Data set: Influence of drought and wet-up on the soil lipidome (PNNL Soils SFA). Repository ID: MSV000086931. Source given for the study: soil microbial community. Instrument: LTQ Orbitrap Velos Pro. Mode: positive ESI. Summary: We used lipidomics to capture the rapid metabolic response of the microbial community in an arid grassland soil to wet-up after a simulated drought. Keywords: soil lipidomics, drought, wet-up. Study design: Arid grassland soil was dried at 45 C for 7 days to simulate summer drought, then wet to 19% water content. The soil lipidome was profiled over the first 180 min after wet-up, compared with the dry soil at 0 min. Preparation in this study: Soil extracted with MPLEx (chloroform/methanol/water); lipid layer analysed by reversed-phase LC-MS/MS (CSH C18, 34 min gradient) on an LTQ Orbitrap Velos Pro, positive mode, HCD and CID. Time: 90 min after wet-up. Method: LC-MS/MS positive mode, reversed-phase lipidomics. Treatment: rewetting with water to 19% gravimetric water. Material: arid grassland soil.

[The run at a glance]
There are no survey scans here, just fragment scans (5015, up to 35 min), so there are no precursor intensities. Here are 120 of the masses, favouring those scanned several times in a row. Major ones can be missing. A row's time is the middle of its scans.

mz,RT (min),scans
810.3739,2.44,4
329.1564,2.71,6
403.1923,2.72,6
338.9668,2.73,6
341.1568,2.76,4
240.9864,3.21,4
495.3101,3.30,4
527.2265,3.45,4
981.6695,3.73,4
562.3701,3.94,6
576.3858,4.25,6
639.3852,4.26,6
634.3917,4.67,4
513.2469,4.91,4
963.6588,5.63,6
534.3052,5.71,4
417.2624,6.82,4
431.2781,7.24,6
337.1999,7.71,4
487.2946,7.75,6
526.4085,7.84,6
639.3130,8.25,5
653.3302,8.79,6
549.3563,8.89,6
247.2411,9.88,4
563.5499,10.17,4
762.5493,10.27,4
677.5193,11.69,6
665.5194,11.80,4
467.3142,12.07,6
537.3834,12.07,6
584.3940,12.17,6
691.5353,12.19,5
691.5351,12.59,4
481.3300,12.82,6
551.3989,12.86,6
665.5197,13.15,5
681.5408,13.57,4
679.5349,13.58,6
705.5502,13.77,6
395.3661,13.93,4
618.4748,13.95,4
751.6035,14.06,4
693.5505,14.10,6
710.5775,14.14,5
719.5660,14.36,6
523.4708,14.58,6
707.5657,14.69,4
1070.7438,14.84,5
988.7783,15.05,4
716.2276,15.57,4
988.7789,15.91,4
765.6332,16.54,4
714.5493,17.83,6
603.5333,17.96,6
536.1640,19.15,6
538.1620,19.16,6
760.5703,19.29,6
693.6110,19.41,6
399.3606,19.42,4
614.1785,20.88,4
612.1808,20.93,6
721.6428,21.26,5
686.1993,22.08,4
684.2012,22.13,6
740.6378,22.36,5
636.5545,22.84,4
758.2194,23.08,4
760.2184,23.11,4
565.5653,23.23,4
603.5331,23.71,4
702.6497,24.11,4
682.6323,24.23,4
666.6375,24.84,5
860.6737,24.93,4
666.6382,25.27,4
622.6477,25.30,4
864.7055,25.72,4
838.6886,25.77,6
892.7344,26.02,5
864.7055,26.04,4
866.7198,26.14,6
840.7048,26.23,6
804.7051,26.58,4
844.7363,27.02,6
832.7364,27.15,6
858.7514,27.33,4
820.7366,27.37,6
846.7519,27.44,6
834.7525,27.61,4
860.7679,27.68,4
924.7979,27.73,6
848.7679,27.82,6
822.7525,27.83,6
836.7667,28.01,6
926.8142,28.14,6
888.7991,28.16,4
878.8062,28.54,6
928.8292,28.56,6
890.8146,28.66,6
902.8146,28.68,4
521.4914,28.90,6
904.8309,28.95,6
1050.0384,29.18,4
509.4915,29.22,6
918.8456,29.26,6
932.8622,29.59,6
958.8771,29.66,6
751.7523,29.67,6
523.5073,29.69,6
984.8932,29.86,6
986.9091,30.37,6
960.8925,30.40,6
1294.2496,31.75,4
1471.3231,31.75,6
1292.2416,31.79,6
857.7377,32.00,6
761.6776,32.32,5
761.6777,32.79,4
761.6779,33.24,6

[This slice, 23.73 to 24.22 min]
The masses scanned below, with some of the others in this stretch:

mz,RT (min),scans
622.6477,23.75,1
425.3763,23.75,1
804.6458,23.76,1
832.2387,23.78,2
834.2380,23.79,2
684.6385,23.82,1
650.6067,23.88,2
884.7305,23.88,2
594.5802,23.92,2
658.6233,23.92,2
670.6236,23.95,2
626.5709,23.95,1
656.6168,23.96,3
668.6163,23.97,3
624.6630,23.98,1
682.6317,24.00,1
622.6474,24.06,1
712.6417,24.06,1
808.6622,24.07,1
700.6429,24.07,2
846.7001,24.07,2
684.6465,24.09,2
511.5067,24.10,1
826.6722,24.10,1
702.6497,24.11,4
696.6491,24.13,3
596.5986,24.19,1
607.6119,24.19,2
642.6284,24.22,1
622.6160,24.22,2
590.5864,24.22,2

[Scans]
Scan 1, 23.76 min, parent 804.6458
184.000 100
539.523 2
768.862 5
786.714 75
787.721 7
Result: A weak lead: PC 37:0, C45H91NO8P, [M]+.
Peak formulas, by exact mass: 184.000 C3H7NO6P+

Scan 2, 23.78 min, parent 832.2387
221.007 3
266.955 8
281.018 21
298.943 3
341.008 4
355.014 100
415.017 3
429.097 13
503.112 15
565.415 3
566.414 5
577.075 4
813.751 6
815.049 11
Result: Likely siloxane background ion. A better scan would help confirm this.

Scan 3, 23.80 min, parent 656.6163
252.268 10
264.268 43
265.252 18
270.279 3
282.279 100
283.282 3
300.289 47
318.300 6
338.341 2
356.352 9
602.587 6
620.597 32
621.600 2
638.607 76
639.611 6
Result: A weak lead: Cer 40:0;O4, C40H81NO5, [M+H]+.
Peak formulas, by exact mass: 252.268 C17H34N+; 264.268 C18H34N+; 265.252 C18H33O+; 282.279 C18H36NO+; 300.289 C18H38NO2+; 318.300 C18H40NO3+; 356.352 C22H46NO2+; 602.587 C40H76NO2+ (loss of 3 H2O); 620.597 C40H78NO3+ (loss of 2 H2O); 638.607 C40H80NO4+ (loss of H2O)

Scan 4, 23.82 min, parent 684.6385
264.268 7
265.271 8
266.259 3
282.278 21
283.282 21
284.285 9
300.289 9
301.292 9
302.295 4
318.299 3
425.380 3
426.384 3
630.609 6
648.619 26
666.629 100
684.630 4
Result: The ion is C42H84NO5+. The selected precursor is its M+2 isotope peak.

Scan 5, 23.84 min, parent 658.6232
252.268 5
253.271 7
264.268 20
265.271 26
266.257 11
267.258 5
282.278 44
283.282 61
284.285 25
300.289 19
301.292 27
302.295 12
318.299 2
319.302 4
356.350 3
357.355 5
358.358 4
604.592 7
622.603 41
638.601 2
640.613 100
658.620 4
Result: The ion is C40H82NO5+. The selected precursor is its M+2 isotope peak.

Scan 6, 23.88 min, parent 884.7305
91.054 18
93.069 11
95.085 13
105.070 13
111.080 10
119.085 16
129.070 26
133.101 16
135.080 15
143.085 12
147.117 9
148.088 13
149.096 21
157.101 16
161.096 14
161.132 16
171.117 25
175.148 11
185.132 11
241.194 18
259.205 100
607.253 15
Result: Best ion formula, uncertain: C55H98NO7+.
Peak formulas, by exact mass: 91.054 C7H7+; 93.069 C7H9+; 95.085 C7H11+; 105.070 C8H9+; 111.080 C7H11O+; 119.085 C9H11+; 129.070 C10H9+; 133.101 C10H13+; 135.080 C9H11O+; 143.085 C11H11+; 147.117 C11H15+; 148.088 C10H12O+•; 149.096 C10H13O+; 157.101 C12H13+; 161.096 C11H13O+; 161.132 C12H17+; 171.117 C13H15+; 175.148 C13H19+; 185.132 C14H17+; 241.194 C18H25+; 259.205 C18H27O+

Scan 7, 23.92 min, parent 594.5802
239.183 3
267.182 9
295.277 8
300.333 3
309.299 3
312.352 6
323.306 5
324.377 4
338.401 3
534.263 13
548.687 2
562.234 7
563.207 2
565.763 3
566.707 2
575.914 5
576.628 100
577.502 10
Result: Best ion formula, uncertain: C38H76NO3+. A better scan would help confirm this.

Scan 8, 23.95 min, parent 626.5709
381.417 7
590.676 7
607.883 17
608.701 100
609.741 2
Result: Likely inorganic or metal-containing ion.

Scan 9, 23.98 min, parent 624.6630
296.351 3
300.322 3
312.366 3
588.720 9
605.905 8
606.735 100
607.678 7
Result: Likely inorganic or metal-containing ion. A better scan would help confirm this.

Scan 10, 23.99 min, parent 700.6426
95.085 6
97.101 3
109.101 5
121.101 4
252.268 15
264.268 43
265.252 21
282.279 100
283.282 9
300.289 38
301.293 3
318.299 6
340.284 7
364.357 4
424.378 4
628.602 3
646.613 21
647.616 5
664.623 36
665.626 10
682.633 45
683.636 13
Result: Likely formula C42H85NO6 ([M+H]+, ion C42H86NO6+). Class: Sphingolipids.
Peak formulas, by exact mass: 95.085 C7H11+; 109.101 C8H13+; 252.268 C17H34N+; 264.268 C18H34N+; 265.252 C18H33O+; 282.279 C18H36NO+; 300.289 C18H38NO2+; 318.299 C18H40NO3+; 340.284 C20H38NO3+; 646.613 C42H80NO3+ (loss of 3 H2O); 664.623 C42H82NO4+ (loss of 2 H2O); 682.633 C42H84NO5+ (loss of H2O)

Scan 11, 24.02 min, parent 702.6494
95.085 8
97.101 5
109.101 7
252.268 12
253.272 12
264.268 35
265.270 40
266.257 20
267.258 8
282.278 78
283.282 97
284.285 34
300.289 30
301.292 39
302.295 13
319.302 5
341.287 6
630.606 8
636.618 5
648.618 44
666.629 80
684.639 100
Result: The ion is C42H86NO6+. The selected precursor is its M+2 isotope peak.

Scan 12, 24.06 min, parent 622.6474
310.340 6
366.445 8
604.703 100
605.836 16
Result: Best ion formula, uncertain: C41H84NO2+.

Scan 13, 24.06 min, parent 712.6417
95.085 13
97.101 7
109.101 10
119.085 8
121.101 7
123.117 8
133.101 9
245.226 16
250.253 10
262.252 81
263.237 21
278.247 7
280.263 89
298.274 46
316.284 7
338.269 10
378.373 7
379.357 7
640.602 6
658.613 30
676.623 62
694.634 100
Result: A weak lead: Cer 43:1;O5, C43H85NO6, [M+H]+.
Peak formulas, by exact mass: 95.085 C7H11+; 97.101 C7H13+; 109.101 C8H13+; 119.085 C9H11+; 121.101 C9H13+; 123.117 C9H15+; 133.101 C10H13+; 245.226 C18H29+; 250.253 C17H32N+; 262.252 C18H32N+; 263.237 C18H31O+; 278.247 C18H32NO+; 280.263 C18H34NO+; 298.274 C18H36NO2+; 316.284 C18H38NO3+; 338.269 C20H36NO3+; 378.373 C25H48NO+; 379.357 C25H47O2+; 640.602 C43H78NO2+; 658.613 C43H80NO3+ (loss of 3 H2O); 676.623 C43H82NO4+ (loss of 2 H2O); 694.634 C43H84NO5+ (loss of H2O)

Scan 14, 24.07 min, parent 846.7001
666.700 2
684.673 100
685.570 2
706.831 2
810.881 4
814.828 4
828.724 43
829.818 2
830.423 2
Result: Best ion formula, uncertain: C48H96NO10+. A better scan would help confirm this.

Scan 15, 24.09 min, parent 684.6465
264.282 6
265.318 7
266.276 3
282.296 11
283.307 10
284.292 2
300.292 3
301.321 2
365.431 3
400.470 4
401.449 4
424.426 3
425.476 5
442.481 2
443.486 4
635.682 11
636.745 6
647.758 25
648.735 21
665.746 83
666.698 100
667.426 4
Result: Best ion formula, uncertain: C42H86NO5+. A better scan would help confirm this. Some main peaks are unassigned, so the spectrum may be mixed.

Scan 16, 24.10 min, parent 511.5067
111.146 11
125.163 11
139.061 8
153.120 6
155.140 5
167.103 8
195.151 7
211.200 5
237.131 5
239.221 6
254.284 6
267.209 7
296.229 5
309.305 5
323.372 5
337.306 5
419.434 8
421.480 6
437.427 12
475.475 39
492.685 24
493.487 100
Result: The ion is C33H67O3+. A better scan would help confirm this.

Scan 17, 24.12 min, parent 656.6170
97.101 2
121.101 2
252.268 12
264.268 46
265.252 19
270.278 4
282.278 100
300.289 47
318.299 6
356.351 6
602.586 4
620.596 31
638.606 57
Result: A weak lead: Cer 40:0;O4, C40H81NO5, [M+H]+.
Peak formulas, by exact mass: 252.268 C17H34N+; 264.268 C18H34N+; 265.252 C18H33O+; 270.278 C17H36NO+; 282.278 C18H36NO+; 300.289 C18H38NO2+; 318.299 C18H40NO3+; 356.351 C22H46NO2+; 602.586 C40H76NO2+ (loss of 3 H2O); 620.596 C40H78NO3+ (loss of 2 H2O); 638.606 C40H80NO4+ (loss of H2O)

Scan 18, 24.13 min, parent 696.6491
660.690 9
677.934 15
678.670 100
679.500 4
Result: Best ion formula, uncertain: C43H86NO5+. Some main peaks are unassigned, so the spectrum may be mixed.

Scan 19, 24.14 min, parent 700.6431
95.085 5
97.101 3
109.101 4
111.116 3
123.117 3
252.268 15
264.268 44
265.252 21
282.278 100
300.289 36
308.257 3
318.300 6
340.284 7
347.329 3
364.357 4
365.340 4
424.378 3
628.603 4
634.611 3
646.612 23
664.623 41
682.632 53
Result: Likely formula C42H85NO6 ([M+H]+, ion C42H86NO6+). Class: Sphingolipids.
Peak formulas, by exact mass: 95.085 C7H11+; 252.268 C17H34N+; 264.268 C18H34N+; 265.252 C18H33O+; 282.278 C18H36NO+; 300.289 C18H38NO2+; 318.300 C18H40NO3+; 340.284 C20H38NO3+; 364.357 C24H46NO+; 646.612 C42H80NO3+ (loss of 3 H2O); 664.623 C42H82NO4+ (loss of 2 H2O); 682.632 C42H84NO5+ (loss of H2O)

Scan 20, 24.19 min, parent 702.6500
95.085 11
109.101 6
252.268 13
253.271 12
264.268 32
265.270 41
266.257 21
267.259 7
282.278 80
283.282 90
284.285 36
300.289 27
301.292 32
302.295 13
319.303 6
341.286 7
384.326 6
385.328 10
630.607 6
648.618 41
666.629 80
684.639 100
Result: Best ion formula, uncertain: C42H86NO6+. The selected precursor is its M+2 isotope peak.

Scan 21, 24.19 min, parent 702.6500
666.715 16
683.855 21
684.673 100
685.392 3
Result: The ion is C42H86NO6+. The selected precursor is its M+2 isotope peak.

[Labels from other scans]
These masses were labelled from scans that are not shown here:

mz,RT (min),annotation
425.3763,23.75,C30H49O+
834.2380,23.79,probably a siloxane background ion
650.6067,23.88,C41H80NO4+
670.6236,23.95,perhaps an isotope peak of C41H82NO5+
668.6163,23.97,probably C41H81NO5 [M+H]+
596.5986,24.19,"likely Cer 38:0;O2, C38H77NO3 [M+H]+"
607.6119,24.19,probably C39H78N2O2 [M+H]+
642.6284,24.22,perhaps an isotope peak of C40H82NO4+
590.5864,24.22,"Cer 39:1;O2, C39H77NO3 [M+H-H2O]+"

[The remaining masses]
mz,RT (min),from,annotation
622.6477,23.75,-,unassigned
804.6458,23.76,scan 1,"tentatively PC 37:0, C45H91NO8P [M]+"
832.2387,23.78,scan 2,probably a siloxane background ion
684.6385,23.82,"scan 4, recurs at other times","perhaps an isotope peak of C42H84NO5+ (perhaps background, or a peak's tail)"
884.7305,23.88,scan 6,tentatively C55H98NO7+
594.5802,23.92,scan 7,tentatively C38H76NO3+
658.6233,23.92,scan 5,perhaps an isotope peak of C40H82NO5+
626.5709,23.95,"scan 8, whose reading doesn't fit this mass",unassigned
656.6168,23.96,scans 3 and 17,"tentatively Cer 40:0;O4, C40H81NO5 [M+H]+"
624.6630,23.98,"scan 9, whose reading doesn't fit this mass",unassigned
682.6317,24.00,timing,probably [M+H-H2O]+ of the molecule that gives 700.6429 (C42H85NO6)
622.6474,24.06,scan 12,tentatively C41H84NO2+
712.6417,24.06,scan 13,"tentatively Cer 43:1;O5, C43H85NO6 [M+H]+"
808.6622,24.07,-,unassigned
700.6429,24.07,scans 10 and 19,probably C42H85NO6 [M+H]+
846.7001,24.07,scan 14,tentatively C48H96NO10+
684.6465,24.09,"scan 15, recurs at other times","tentatively C42H86NO5+ (the spectrum may be mixed) (perhaps background, or a peak's tail)"
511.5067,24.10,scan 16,probably C33H67O3+
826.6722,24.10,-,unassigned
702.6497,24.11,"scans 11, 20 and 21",perhaps an isotope peak of C42H86NO6+
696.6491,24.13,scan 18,tentatively C43H86NO5+ (the spectrum may be mixed)
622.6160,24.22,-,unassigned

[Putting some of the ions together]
- At 24.07 min, 2 masses probably come from one molecule, C42H85NO6: 700.6429 [M+H]+ and 682.6317 [M+H-H2O]+.